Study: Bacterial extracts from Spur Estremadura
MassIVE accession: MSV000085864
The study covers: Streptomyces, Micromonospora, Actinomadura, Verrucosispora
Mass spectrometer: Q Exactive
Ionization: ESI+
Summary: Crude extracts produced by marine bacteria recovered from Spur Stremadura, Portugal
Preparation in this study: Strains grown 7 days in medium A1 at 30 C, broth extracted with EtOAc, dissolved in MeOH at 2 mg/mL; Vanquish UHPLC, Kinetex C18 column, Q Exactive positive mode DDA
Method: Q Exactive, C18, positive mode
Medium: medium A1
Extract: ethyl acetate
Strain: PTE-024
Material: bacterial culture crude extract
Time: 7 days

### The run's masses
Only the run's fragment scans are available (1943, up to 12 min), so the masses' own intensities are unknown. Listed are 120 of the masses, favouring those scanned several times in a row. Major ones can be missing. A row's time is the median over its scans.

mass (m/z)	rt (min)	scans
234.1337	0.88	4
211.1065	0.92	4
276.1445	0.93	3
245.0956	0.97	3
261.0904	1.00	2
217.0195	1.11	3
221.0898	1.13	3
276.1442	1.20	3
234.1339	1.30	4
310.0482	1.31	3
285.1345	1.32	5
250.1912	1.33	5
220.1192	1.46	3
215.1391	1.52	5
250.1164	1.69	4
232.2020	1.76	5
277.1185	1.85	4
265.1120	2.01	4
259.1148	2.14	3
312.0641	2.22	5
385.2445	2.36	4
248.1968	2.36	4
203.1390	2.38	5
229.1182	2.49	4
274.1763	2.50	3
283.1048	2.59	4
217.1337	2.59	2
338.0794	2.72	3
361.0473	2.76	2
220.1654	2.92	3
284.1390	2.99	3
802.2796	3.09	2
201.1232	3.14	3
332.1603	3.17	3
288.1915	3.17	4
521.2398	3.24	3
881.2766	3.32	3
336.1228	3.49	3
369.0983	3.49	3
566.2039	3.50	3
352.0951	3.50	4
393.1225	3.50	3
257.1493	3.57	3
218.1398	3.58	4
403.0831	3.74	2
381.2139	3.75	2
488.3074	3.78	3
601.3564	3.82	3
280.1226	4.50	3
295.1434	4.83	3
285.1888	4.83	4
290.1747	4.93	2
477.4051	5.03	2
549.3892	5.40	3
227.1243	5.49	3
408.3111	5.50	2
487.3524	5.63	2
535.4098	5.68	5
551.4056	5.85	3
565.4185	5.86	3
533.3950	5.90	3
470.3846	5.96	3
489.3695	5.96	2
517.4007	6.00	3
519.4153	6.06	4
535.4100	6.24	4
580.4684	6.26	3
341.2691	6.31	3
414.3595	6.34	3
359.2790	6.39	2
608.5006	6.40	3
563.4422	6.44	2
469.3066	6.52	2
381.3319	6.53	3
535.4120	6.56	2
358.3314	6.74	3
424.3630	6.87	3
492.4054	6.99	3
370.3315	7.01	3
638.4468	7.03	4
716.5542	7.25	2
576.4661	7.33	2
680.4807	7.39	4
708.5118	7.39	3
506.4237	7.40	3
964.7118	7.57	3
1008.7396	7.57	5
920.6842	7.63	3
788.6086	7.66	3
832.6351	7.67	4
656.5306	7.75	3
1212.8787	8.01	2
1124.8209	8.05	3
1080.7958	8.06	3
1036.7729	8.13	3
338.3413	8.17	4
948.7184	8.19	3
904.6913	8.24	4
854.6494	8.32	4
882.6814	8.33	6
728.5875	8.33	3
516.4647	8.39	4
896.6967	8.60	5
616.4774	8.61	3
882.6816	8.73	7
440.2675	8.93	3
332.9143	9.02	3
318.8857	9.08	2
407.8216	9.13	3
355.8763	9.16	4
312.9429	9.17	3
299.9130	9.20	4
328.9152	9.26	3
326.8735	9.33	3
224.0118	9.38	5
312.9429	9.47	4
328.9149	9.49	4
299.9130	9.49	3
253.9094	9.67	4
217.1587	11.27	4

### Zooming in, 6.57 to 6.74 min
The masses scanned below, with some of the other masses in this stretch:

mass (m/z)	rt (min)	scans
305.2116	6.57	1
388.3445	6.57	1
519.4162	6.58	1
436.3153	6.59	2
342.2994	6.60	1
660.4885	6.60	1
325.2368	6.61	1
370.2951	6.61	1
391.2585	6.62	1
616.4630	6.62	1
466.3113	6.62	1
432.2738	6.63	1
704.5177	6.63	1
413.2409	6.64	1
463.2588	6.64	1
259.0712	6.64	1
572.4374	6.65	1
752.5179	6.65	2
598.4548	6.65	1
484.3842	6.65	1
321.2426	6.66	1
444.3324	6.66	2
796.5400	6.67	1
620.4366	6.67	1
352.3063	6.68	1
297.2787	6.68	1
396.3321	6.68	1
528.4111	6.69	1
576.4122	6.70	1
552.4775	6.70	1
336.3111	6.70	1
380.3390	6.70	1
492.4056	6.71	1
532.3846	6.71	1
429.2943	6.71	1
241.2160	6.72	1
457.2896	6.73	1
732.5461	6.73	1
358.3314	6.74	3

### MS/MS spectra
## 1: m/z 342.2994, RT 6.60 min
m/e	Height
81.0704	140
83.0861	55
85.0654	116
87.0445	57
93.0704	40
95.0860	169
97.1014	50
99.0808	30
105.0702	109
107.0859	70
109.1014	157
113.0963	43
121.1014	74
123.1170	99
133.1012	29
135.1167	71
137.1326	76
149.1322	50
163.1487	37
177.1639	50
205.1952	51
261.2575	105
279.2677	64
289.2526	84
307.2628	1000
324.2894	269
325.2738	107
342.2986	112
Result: Composition C20H40NO3+; not identified further. Confidence 0.99.
Assigned peaks: 342.2986: C20H40NO3+ precursor | 325.2738: C20H37O3+ loss of NH3 | 324.2894: C20H38NO2+ loss of H2O | 307.2628: C20H35O2+ loss of H2O + NH3 | 289.2526: C20H33O+ loss of 2 H2O + NH3 | 279.2677: C19H35O+ loss of CH5NO2 | 261.2575: C19H33+ | 177.1639: C13H21+ | 149.1322: C11H17+ | 137.1326: C10H17+ | 135.1167: C10H15+ | 123.1170: C9H15+ | 121.1014: C9H13+ | 113.0963: C7H13O+ | 109.1014: C8H13+ | 107.0859: C8H11+ | 105.0702: C8H9+ | 97.1014: C7H13+ | 95.0860: C7H11+ | 87.0445: C4H7O2+ | 85.0654: C5H9O+ | 83.0861: C6H11+ | 81.0704: C6H9+

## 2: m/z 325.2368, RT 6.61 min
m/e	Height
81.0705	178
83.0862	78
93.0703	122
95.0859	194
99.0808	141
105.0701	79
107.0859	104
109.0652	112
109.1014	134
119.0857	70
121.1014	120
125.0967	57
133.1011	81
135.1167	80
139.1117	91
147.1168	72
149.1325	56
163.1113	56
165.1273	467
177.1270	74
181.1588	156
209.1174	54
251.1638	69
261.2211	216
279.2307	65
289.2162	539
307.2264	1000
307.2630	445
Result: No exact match. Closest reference: FA 18:2;O ([M+H]+ 297.2424), shifted by +27.9949 (+CO). So [M+H]+ of C19H32O4. The link is tentative.
Assigned peaks: 307.2264: C19H31O3+ loss of H2O | 289.2162: C19H29O2+ loss of 2 H2O | 279.2307: C18H31O2+ loss of CH2O2 | 261.2211: C18H29O+ loss of CH2O2 + H2O | 251.1638: C15H23O3+ loss of C4H10O | 181.1588: C12H21O+ | 177.1270: C12H17O+ | 165.1273: C11H17O+ | 163.1113: C11H15O+ | 149.1325: C11H17+ | 147.1168: C11H15+ | 139.1117: C9H15O+ | 135.1167: C10H15+ | 133.1011: C10H13+ | 125.0967: C8H13O+ | 121.1014: C9H13+ | 119.0857: C9H11+ | 109.1014: C8H13+ | 109.0652: C7H9O+ | 107.0859: C8H11+ | 105.0701: C8H9+ | 99.0808: C6H11O+ | 95.0859: C7H11+ | 93.0703: C7H9+ | 83.0862: C6H11+ | 81.0705: C6H9+

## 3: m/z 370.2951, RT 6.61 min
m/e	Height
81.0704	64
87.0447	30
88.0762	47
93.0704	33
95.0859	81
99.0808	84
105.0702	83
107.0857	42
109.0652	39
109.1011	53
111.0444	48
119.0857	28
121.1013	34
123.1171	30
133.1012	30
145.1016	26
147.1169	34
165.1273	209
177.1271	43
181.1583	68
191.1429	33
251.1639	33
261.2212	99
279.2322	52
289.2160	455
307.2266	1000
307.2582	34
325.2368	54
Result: Composition C21H40NO4+; not identified further. Confidence 0.99.
Assigned peaks: 325.2368: C19H33O4+ loss of C2H7N | 307.2266: C19H31O3+ | 289.2160: C19H29O2+ | 279.2322: C18H31O2+ loss of C3H9NO2 | 261.2212: C18H29O+ | 181.1583: C12H21O+ | 177.1271: C12H17O+ | 165.1273: C11H17O+ | 111.0444: C6H7O2+ | 109.1011: C8H13+ | 107.0857: C8H11+ | 105.0702: C8H9+ | 99.0808: C6H11O+ | 95.0859: C7H11+ | 81.0704: C6H9+

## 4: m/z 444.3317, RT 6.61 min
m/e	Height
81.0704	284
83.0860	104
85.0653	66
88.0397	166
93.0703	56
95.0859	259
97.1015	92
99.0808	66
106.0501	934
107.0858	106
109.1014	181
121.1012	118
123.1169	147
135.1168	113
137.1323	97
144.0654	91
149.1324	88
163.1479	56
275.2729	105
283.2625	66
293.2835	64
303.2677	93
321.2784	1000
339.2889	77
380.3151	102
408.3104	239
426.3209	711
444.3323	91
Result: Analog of FA 17:1 amide of serine; mass difference +88.0524, +C4H8O2. That gives C24H45NO6 ([M+H]+). Treat the relationship as a lead only.
Assigned peaks: 444.3323: C24H46NO6+ precursor | 426.3209: C24H44NO5+ loss of H2O | 380.3151: C23H42NO3+ loss of CH2O2 + H2O | 339.2889: C21H39O3+ | 321.2784: C21H37O2+ | 163.1479: C12H19+ | 149.1324: C11H17+ | 137.1323: C10H17+ | 135.1168: C10H15+ | 123.1169: C9H15+ | 121.1012: C9H13+ | 109.1014: C8H13+ | 107.0858: C8H11+ | 106.0501: C3H8NO3+ | 99.0808: C6H11O+ | 97.1015: C7H13+ | 95.0859: C7H11+ | 93.0703: C7H9+ | 88.0397: C3H6NO2+ | 83.0860: C6H11+ | 81.0704: C6H9+

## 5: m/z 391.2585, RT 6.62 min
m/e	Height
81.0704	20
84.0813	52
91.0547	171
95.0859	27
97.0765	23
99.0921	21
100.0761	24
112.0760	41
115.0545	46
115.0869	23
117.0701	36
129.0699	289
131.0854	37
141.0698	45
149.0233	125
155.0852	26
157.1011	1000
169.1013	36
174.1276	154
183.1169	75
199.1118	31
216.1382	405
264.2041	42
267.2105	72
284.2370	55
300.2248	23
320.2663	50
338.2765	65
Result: Ranked ion formulas (unconfirmed): C22H35N2O4+, score 0.68. The first would be C22H34N2O4 as [M+H]+. If C22H35N2O4+: assigned product ions: 284.2370 C20H30N+, 267.2105 C20H27+, 216.1382 C14H18NO+, 183.1169 C14H15+, 174.1276 C12H16N+, 157.1011 C12H13+, 149.0233 C8H5O3+, 141.0698 C11H9+, 129.0699 C10H9+, 115.0545 C9H7+, 112.0760 C6H10NO+, 91.0547 C7H7+, 84.0813 C5H10N+. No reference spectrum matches.

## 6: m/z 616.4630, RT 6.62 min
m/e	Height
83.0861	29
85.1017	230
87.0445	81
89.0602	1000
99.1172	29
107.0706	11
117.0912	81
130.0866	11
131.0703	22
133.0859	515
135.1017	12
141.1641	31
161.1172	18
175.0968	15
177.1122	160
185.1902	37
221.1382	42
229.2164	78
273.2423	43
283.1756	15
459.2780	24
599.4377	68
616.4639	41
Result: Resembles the [M+NH4]+ spectrum of Polidocanol (CCCCCCCCCCCCOCCOCCOCCOCCOCCOCCOCCOCCOCCO, m/z 600.4681); the precursor differs by +O. Likely C30H62O11, observed as [M+NH4]+. Probably an extra oxygen (hydroxylated or oxidized form); the site is not known. The link is tentative.
Assigned peaks: 616.4639: C30H66NO11+ precursor | 599.4377: C30H63O11+ loss of NH3 | 283.1756: C12H27O7+ | 273.2423: C16H33O3+ | 229.2164: C14H29O2+ | 221.1382: C10H21O5+ | 185.1902: C12H25O+ | 177.1122: C8H17O4+ | 175.0968: C8H15O4+ | 161.1172: C8H17O3+ | 135.1017: C6H15O3+ | 133.0859: C6H13O3+ | 131.0703: C6H11O3+ | 117.0912: C6H13O2+ | 107.0706: C4H11O3+ | 99.1172: C7H15+ | 89.0602: C4H9O2+ | 87.0445: C4H7O2+ | 85.1017: C6H13+ | 83.0861: C6H11+

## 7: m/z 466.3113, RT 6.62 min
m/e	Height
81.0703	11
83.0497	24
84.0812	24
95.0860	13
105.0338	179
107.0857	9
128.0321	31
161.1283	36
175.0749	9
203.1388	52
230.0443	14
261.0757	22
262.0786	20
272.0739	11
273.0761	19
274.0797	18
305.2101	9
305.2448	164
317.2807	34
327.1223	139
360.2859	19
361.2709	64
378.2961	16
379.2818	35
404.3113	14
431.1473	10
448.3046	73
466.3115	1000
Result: C24H45NNaO6+; most likely C24H45NO6 as [M+Na]+. No structure assigned. Another ion of the same compound would help confirm this. Confidence 0.80.
Assigned peaks: 466.3115: C24H45NNaO6+ precursor | 448.3046: C24H43NNaO5+ loss of H2O | 379.2818: C21H40NaO4+ loss of C3H5NO2 | 378.2961: C21H41NNaO3+ loss of C3H4O3 | 361.2709: C21H38NaO3+ | 360.2859: C21H39NNaO2+ | 317.2807: C20H38NaO+ | 305.2448: C18H34NaO2+ | 305.2101: C17H30NaO3+ | 175.0749: C11H11O2+ | 128.0321: C3H7NNaO3+ | 107.0857: C8H11+ | 105.0338: C7H5O+ | 95.0860: C7H11+ | 84.0812: C5H10N+ | 83.0497: C5H7O+ | 81.0703: C6H9+

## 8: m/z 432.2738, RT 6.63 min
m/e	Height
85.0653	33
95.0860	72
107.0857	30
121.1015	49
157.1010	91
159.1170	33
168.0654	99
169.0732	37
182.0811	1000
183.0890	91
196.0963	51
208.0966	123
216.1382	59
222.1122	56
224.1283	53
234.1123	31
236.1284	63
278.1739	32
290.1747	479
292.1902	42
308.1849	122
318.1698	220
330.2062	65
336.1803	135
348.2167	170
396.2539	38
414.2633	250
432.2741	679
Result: C25H38NO5+; most likely C25H37NO5 as [M+H]+. No structure assigned. Confidence 0.94.
Assigned peaks: 432.2741: C25H38NO5+ precursor | 414.2633: C25H36NO4+ loss of H2O | 348.2167: C20H30NO4+ loss of C5H8O | 336.1803: C18H26NO5+ loss of C7H12 | 330.2062: C20H28NO3+ | 318.1698: C18H24NO4+ | 308.1849: C17H26NO4+ | 292.1902: C17H26NO3+ | 290.1747: C17H24NO3+ | 236.1284: C13H18NO3+ | 224.1283: C12H18NO3+ | 222.1122: C12H16NO3+ | 216.1382: C14H18NO+ | 208.0966: C11H14NO3+ | 196.0963: C10H14NO3+ | 182.0811: C9H12NO3+ | 168.0654: C8H10NO3+ | 157.1010: C12H13+ | 121.1015: C9H13+ | 95.0860: C7H11+

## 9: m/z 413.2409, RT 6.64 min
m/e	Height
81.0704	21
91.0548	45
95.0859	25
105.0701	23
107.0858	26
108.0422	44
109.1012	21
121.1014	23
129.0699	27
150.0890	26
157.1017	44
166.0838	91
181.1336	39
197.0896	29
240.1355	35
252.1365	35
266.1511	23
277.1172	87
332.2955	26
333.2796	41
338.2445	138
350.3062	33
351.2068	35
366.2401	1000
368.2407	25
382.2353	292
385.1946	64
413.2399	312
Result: Best ion formula, uncertain: C22H34N2NaO4+.

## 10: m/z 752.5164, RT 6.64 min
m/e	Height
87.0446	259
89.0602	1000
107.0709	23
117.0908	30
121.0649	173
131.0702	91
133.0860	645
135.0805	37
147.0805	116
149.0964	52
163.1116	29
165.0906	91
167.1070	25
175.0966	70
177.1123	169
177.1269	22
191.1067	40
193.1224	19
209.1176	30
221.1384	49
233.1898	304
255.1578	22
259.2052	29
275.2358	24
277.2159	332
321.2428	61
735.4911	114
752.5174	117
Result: Tentatively CC(C)(C)CC(C)(C)c1ccc(OCCOCCOCCOCCOCCOCCOCCOCCOCCOCCOCCOCCO)cc1 (C38H70O13, [M+NH4]+). Confidence 0.59.
Assigned peaks: 752.5174: C38H74NO13+ precursor | 735.4911: C38H71O13+ loss of NH3 | 321.2428: C20H33O3+ | 277.2159: C18H29O2+ | 233.1898: C16H25O+ | 221.1384: C10H21O5+ | 191.1067: C12H15O2+ | 177.1123: C8H17O4+ | 175.0966: C8H15O4+ | 165.0906: C10H13O2+ | 149.0964: C10H13O+ | 147.0805: C10H11O+ | 133.0860: C6H13O3+ | 131.0702: C6H11O3+ | 121.0649: C8H9O+ | 89.0602: C4H9O2+ | 87.0446: C4H7O2+
Structure candidates for C38H70O13 [M+NH4]+, most likely first: CC(C)(C)CC(C)(C)c1ccc(OCCOCCOCCOCCOCCOCCOCCOCCOCCOCCOCCOCCO)cc1, p=59% | CCCCCCCCc1ccc(OCCOCCOCCOCCOCCOCCOCCOCCOCCOCCOCCOCCO)cc1, p=8% | something else, p=33%

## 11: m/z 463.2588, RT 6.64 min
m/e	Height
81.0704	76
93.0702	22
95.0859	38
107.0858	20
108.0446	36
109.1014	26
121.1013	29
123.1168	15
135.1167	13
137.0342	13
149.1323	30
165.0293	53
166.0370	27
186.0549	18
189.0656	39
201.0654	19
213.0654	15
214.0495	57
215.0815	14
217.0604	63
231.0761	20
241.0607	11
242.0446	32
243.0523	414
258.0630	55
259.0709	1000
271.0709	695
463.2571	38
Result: Tentatively diazepinomicin, CC(C)=CCCC(C)=CCCC(C)=CCN1C(=O)c2cccc(O)c2Nc2c(O)cc(O)cc21 (C28H34N2O4, [M+H]+). Confidence 0.58. Likely class: Benzodiazepines.
Assigned peaks: 463.2571: C28H35N2O4+ precursor | 271.0709: C14H11N2O4+ | 259.0709: C13H11N2O4+ | 243.0523: C13H9NO4+• | 217.0604: C11H9N2O3+ | 214.0495: C12H8NO3+ | 165.0293: C7H5N2O3+ | 81.0704: C6H9+
Structure candidates for C28H34N2O4 [M+H]+, most likely first: diazepinomicin, CC(C)=CCCC(C)=CCCC(C)=CCN1C(=O)c2cccc(O)c2Nc2c(O)cc(O)cc21, p=58% | CC(C)=CCCC(C)=CCCC(C)=CCN1c2cc(O)cc(O)c2NC(=O)c2cccc(O)c21, p=3% | something else, p=39%

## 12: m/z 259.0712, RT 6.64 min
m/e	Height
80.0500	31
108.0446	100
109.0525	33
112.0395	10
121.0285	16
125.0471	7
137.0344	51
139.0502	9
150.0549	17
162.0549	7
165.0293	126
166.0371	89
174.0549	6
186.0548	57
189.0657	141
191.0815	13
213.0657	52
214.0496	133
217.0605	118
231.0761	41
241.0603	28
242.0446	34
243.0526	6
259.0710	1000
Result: Composition C13H11N2O4+; not identified further. Confidence 1.00.
Assigned peaks: 259.0710: C13H11N2O4+ precursor | 242.0446: C13H8NO4+ loss of NH3 | 241.0603: C13H9N2O3+ loss of H2O | 231.0761: C12H11N2O3+ loss of CO | 217.0605: C11H9N2O3+ loss of C2H2O | 214.0496: C12H8NO3+ loss of CH3NO | 213.0657: C12H9N2O2+ loss of CH2O2 | 189.0657: C10H9N2O2+ loss of C3H2O2 | 186.0548: C11H8NO2+ loss of C2H3NO2 | 174.0549: C10H8NO2+ loss of C3H3NO2 | 166.0371: C7H6N2O3+• | 165.0293: C7H5N2O3+ loss of C6H6O | 162.0549: C9H8NO2+ loss of C4H3NO2 | 150.0549: C8H8NO2+ | 139.0502: C6H7N2O2+ | 137.0344: C6H5N2O2+ | 121.0285: C7H5O2+ | 112.0395: C5H6NO2+ | 109.0525: C6H7NO+• | 108.0446: C6H6NO+ | 80.0500: C5H6N+

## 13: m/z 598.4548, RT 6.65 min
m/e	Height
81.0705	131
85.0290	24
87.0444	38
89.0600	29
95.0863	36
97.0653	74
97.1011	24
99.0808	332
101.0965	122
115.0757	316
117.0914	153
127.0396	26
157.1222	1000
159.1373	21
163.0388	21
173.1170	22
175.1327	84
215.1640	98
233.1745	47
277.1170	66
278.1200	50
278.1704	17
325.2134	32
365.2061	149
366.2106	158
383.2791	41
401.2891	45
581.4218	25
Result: C30H64NO10+; most likely C30H60O10 as [M+NH4]+. No structure assigned. Confidence 0.88. Likely class: Organooxygen compounds.
Assigned peaks: 233.1745: C12H25O4+ | 215.1640: C12H23O3+ | 175.1327: C9H19O3+ | 157.1222: C9H17O2+ | 117.0914: C6H13O2+ | 115.0757: C6H11O2+ | 101.0965: C6H13O+ | 99.0808: C6H11O+ | 97.0653: C6H9O+ | 81.0705: C6H9+
Structure candidates for C30H60O10 [M+NH4]+, most likely first: C=CCOCC(C)OCC(C)OCC(C)OCC(C)OCC(C)OCC(C)OCC(C)OCC(C)OCC(C)O (in silico), p=16% | C=CCOC(C)COC(C)COC(C)COC(C)COC(C)COC(C)COC(C)COC(C)COC(C)CO (in silico), p=4% | 1,5,9,13,17,21,25,29,33,37-decaoxacyclotetracontane, C1COCCCOCCCOCCCOCCCOCCCOCCCOCCCOCCCOCCCOC1, p=3% | something else, p=77%

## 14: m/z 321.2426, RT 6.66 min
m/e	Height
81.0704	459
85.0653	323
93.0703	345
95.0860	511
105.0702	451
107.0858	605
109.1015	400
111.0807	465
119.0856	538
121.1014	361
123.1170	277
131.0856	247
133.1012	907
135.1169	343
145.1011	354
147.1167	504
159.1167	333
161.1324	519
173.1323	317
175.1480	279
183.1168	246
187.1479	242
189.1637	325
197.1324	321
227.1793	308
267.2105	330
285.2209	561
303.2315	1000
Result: Composition C20H33O3+; not identified further. Confidence 1.00.
Assigned peaks: 303.2315: C20H31O2+ loss of H2O | 285.2209: C20H29O+ loss of 2 H2O | 267.2105: C20H27+ loss of 3 H2O | 227.1793: C17H23+ | 189.1637: C14H21+ | 187.1479: C14H19+ | 175.1480: C13H19+ | 173.1323: C13H17+ | 161.1324: C12H17+ | 159.1167: C12H15+ | 147.1167: C11H15+ | 145.1011: C11H13+ | 135.1169: C10H15+ | 133.1012: C10H13+ | 131.0856: C10H11+ | 123.1170: C9H15+ | 121.1014: C9H13+ | 119.0856: C9H11+ | 111.0807: C7H11O+ | 109.1015: C8H13+ | 107.0858: C8H11+ | 105.0702: C8H9+ | 95.0860: C7H11+ | 93.0703: C7H9+ | 85.0653: C5H9O+ | 81.0704: C6H9+

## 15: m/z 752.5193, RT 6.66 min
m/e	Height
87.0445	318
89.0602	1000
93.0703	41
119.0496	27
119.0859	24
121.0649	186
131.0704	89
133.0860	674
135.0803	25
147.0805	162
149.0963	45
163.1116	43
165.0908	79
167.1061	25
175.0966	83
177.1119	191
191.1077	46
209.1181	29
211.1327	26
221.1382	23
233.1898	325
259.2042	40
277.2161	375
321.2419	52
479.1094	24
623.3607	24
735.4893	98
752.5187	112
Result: Tentatively CC(C)(C)CC(C)(C)c1ccc(OCCOCCOCCOCCOCCOCCOCCOCCOCCOCCOCCOCCO)cc1 (C38H70O13, [M+NH4]+). Confidence 0.59.
Assigned peaks: 752.5187: C38H74NO13+ precursor | 735.4893: C38H71O13+ loss of NH3 | 321.2419: C20H33O3+ | 277.2161: C18H29O2+ | 233.1898: C16H25O+ | 191.1077: C12H15O2+ | 177.1119: C8H17O4+ | 175.0966: C8H15O4+ | 165.0908: C10H13O2+ | 163.1116: C11H15O+ | 149.0963: C10H13O+ | 147.0805: C10H11O+ | 133.0860: C6H13O3+ | 131.0704: C6H11O3+ | 121.0649: C8H9O+ | 93.0703: C7H9+ | 89.0602: C4H9O2+ | 87.0445: C4H7O2+
Structure candidates for C38H70O13 [M+NH4]+, most likely first: CC(C)(C)CC(C)(C)c1ccc(OCCOCCOCCOCCOCCOCCOCCOCCOCCOCCOCCOCCO)cc1, p=59% | CCCCCCCCc1ccc(OCCOCCOCCOCCOCCOCCOCCOCCOCCOCCOCCOCCO)cc1, p=8% | something else, p=33%

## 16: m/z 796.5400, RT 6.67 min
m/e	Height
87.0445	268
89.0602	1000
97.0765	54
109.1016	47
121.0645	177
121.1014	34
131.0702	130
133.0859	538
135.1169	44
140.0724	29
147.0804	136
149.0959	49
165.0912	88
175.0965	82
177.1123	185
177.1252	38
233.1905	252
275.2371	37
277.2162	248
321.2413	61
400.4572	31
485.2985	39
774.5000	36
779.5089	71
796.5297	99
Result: C40H78NO14+; most likely C40H74O14 as [M+NH4]+. No structure assigned. Confidence 0.95.
Assigned peaks: 321.2413: C20H33O3+ | 277.2162: C18H29O2+ | 233.1905: C16H25O+ | 177.1123: C8H17O4+ | 175.0965: C8H15O4+ | 165.0912: C10H13O2+ | 149.0959: C10H13O+ | 147.0804: C10H11O+ | 135.1169: C10H15+ | 133.0859: C6H13O3+ | 131.0702: C6H11O3+ | 121.0645: C8H9O+ | 109.1016: C8H13+ | 89.0602: C4H9O2+ | 87.0445: C4H7O2+
Structure candidates for C40H74O14 [M+NH4]+, most likely first: Triton X-100.13, CC(C)(C)CC(C)(C)c1ccc(OCCOCCOCCOCCOCCOCCOCCOCCOCCOCCOCCOCCOCCO)cc1, p=48% | CCCCCCCCc1ccc(OCCOCCOCCOCCOCCOCCOCCOCCOCCOCCOCCOCCOCCO)cc1, p=15% | something else, p=37%

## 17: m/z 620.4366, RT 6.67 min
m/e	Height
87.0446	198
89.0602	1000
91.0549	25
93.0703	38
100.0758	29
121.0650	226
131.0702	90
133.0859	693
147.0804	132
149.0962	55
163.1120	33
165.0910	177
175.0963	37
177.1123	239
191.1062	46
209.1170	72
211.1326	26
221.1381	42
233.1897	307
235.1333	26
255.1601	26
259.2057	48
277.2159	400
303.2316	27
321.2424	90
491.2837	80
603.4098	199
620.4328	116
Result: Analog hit: Nonoxynol-9 | CCCCCCCCCc1ccc(OCCOCCOCCOCCOCCOCCOCCOCCOCCO)cc1 | [M+NH4]+ | delta -14.0157 | -CH2. Ion C32H62NO10+, neutral C32H58O10. Probably one CH2 fewer (demethylated form or lower homolog); the site is not known. The formula is firmer than the structure.
Assigned peaks: 620.4328: C32H62NO10+ precursor | 603.4098: C32H59O10+ loss of NH3 | 491.2837: C24H43O10+ | 321.2424: C20H33O3+ | 277.2159: C18H29O2+ | 259.2057: C18H27O+ | 233.1897: C16H25O+ | 221.1381: C10H21O5+ | 211.1326: C12H19O3+ | 209.1170: C12H17O3+ | 191.1062: C12H15O2+ | 177.1123: C8H17O4+ | 175.0963: C8H15O4+ | 165.0910: C10H13O2+ | 163.1120: C11H15O+ | 149.0962: C10H13O+ | 147.0804: C10H11O+ | 133.0859: C6H13O3+ | 131.0702: C6H11O3+ | 121.0650: C8H9O+ | 93.0703: C7H9+ | 91.0549: C7H7+ | 89.0602: C4H9O2+ | 87.0446: C4H7O2+

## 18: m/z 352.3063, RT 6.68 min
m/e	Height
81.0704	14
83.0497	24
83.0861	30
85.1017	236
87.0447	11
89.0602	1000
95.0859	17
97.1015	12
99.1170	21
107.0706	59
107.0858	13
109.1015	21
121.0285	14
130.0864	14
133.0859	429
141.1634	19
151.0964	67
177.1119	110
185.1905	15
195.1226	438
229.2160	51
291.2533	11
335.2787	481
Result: C18H42NO5+; most likely C18H38O5 as [M+NH4]+. No structure assigned. Confidence 0.99.
Assigned peaks: 335.2787: C18H39O5+ loss of NH3 | 195.1226: C8H19O5+ | 151.0964: C6H15O4+ | 107.0706: C4H11O3+ | 85.1017: C6H13+
Structure candidates for C18H38O5 [M+NH4]+, most likely first: 2-[2-[2-(2-decoxyethoxy)ethoxy]ethoxy]ethanol, CCCCCCCCCCOCCOCCOCCOCCO, p=37% | 2-[2-[2-[2-(8-methylnonoxy)ethoxy]ethoxy]ethoxy]ethanol, CC(C)CCCCCCCOCCOCCOCCOCCO, p=5% | something else, p=58%

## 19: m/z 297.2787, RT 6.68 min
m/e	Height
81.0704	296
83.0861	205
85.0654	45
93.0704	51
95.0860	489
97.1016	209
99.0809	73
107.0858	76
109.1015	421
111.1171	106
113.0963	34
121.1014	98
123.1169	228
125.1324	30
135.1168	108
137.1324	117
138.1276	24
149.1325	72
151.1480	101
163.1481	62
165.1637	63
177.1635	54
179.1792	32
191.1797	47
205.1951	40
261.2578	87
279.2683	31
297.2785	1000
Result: C19H37O2+; most likely C19H36O2 as [M+H]+. No structure assigned. Confidence 0.83.
Assigned peaks: 297.2785: C19H37O2+ precursor | 279.2683: C19H35O+ loss of H2O | 261.2578: C19H33+ loss of 2 H2O | 179.1792: C13H23+ | 165.1637: C12H21+ | 163.1481: C12H19+ | 151.1480: C11H19+ | 149.1325: C11H17+ | 137.1324: C10H17+ | 135.1168: C10H15+ | 125.1324: C9H17+ | 123.1169: C9H15+ | 121.1014: C9H13+ | 113.0963: C7H13O+ | 111.1171: C8H15+ | 109.1015: C8H13+ | 107.0858: C8H11+ | 99.0809: C6H11O+ | 97.1016: C7H13+ | 95.0860: C7H11+ | 93.0704: C7H9+ | 85.0654: C5H9O+ | 83.0861: C6H11+ | 81.0704: C6H9+

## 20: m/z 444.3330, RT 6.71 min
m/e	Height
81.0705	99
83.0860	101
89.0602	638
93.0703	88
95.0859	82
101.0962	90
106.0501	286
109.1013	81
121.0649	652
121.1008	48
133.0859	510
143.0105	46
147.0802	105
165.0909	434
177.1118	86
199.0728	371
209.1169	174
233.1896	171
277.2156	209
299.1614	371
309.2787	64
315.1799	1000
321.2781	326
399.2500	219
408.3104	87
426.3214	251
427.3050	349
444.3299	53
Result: Composition C24H46NO6+; not identified further. Confidence 1.00. Likely class: Benzene and substituted derivatives.
Assigned peaks: 444.3299: C24H46NO6+ precursor | 427.3050: C24H43O6+ loss of NH3 | 426.3214: C24H44NO5+ loss of H2O | 408.3104: C24H42NO4+ loss of 2 H2O | 321.2781: C21H37O2+ | 315.1799: C16H27O6+ | 309.2787: C20H37O2+ | 233.1896: C16H25O+ | 209.1169: C12H17O3+ | 165.0909: C10H13O2+ | 147.0802: C10H11O+ | 121.1008: C9H13+ | 121.0649: C8H9O+ | 109.1013: C8H13+ | 101.0962: C6H13O+ | 95.0859: C7H11+ | 93.0703: C7H9+ | 83.0860: C6H11+ | 81.0705: C6H9+

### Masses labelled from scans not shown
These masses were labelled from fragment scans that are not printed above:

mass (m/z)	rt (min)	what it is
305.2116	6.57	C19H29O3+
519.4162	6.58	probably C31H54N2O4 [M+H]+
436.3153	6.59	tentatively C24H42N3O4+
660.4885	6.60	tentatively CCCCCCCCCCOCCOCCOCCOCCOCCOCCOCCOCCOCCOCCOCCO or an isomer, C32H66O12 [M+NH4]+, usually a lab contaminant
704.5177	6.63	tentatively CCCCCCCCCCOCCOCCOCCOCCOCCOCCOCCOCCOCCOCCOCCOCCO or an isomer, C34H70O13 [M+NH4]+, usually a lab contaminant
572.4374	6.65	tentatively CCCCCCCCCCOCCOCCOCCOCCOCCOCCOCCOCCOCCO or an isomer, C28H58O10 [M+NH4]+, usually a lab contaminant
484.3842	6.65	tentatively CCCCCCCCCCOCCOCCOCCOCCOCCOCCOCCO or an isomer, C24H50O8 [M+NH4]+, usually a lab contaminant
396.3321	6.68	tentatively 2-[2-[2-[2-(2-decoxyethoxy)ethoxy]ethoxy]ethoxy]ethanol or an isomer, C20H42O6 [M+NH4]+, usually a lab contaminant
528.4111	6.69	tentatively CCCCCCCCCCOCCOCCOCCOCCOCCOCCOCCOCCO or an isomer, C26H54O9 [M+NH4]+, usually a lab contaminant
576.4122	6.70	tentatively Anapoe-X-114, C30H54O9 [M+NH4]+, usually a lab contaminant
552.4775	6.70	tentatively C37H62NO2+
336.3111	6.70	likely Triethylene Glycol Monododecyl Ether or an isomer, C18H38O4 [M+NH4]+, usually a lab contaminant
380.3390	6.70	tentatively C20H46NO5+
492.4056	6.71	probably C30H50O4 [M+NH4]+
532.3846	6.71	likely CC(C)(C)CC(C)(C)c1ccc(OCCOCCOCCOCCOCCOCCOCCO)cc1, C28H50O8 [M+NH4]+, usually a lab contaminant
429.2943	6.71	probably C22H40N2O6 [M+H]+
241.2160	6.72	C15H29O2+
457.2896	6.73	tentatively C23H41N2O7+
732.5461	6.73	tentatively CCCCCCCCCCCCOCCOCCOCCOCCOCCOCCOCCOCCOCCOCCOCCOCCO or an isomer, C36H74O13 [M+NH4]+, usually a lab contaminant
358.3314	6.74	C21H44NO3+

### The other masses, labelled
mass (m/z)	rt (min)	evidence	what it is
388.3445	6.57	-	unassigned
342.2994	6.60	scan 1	C20H40NO3+
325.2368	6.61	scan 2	probably C19H32O4 [M+H]+
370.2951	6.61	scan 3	C21H40NO4+
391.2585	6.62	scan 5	unassigned
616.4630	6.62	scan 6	probably C30H62O11 [M+NH4]+, in a PEG-type series, so probably a contaminant
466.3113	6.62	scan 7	probably C24H45NO6 [M+Na]+
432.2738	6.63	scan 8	probably C25H37NO5 [M+H]+
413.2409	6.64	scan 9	tentatively C22H34N2NaO4+
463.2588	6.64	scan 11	tentatively diazepinomicin, C28H34N2O4 [M+H]+
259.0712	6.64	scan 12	C13H11N2O4+
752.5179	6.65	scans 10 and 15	tentatively CC(C)(C)CC(C)(C)c1ccc(OCCOCCOCCOCCOCCOCCOCCOCCOCCOCCOCCOCCO)cc1, C38H70O13 [M+NH4]+, usually a lab contaminant
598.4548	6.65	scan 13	probably C30H60O10 [M+NH4]+
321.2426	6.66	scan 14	C20H33O3+
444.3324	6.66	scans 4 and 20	probably C24H45NO6 [M+H]+, in a PEG-type series, so probably a contaminant
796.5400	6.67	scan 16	probably C40H74O14 [M+NH4]+
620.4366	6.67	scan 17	probably C32H58O10 [M+NH4]+, in a PEG-type series, so probably a contaminant
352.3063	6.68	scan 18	probably C18H38O5 [M+NH4]+
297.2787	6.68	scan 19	probably C19H36O2 [M+H]+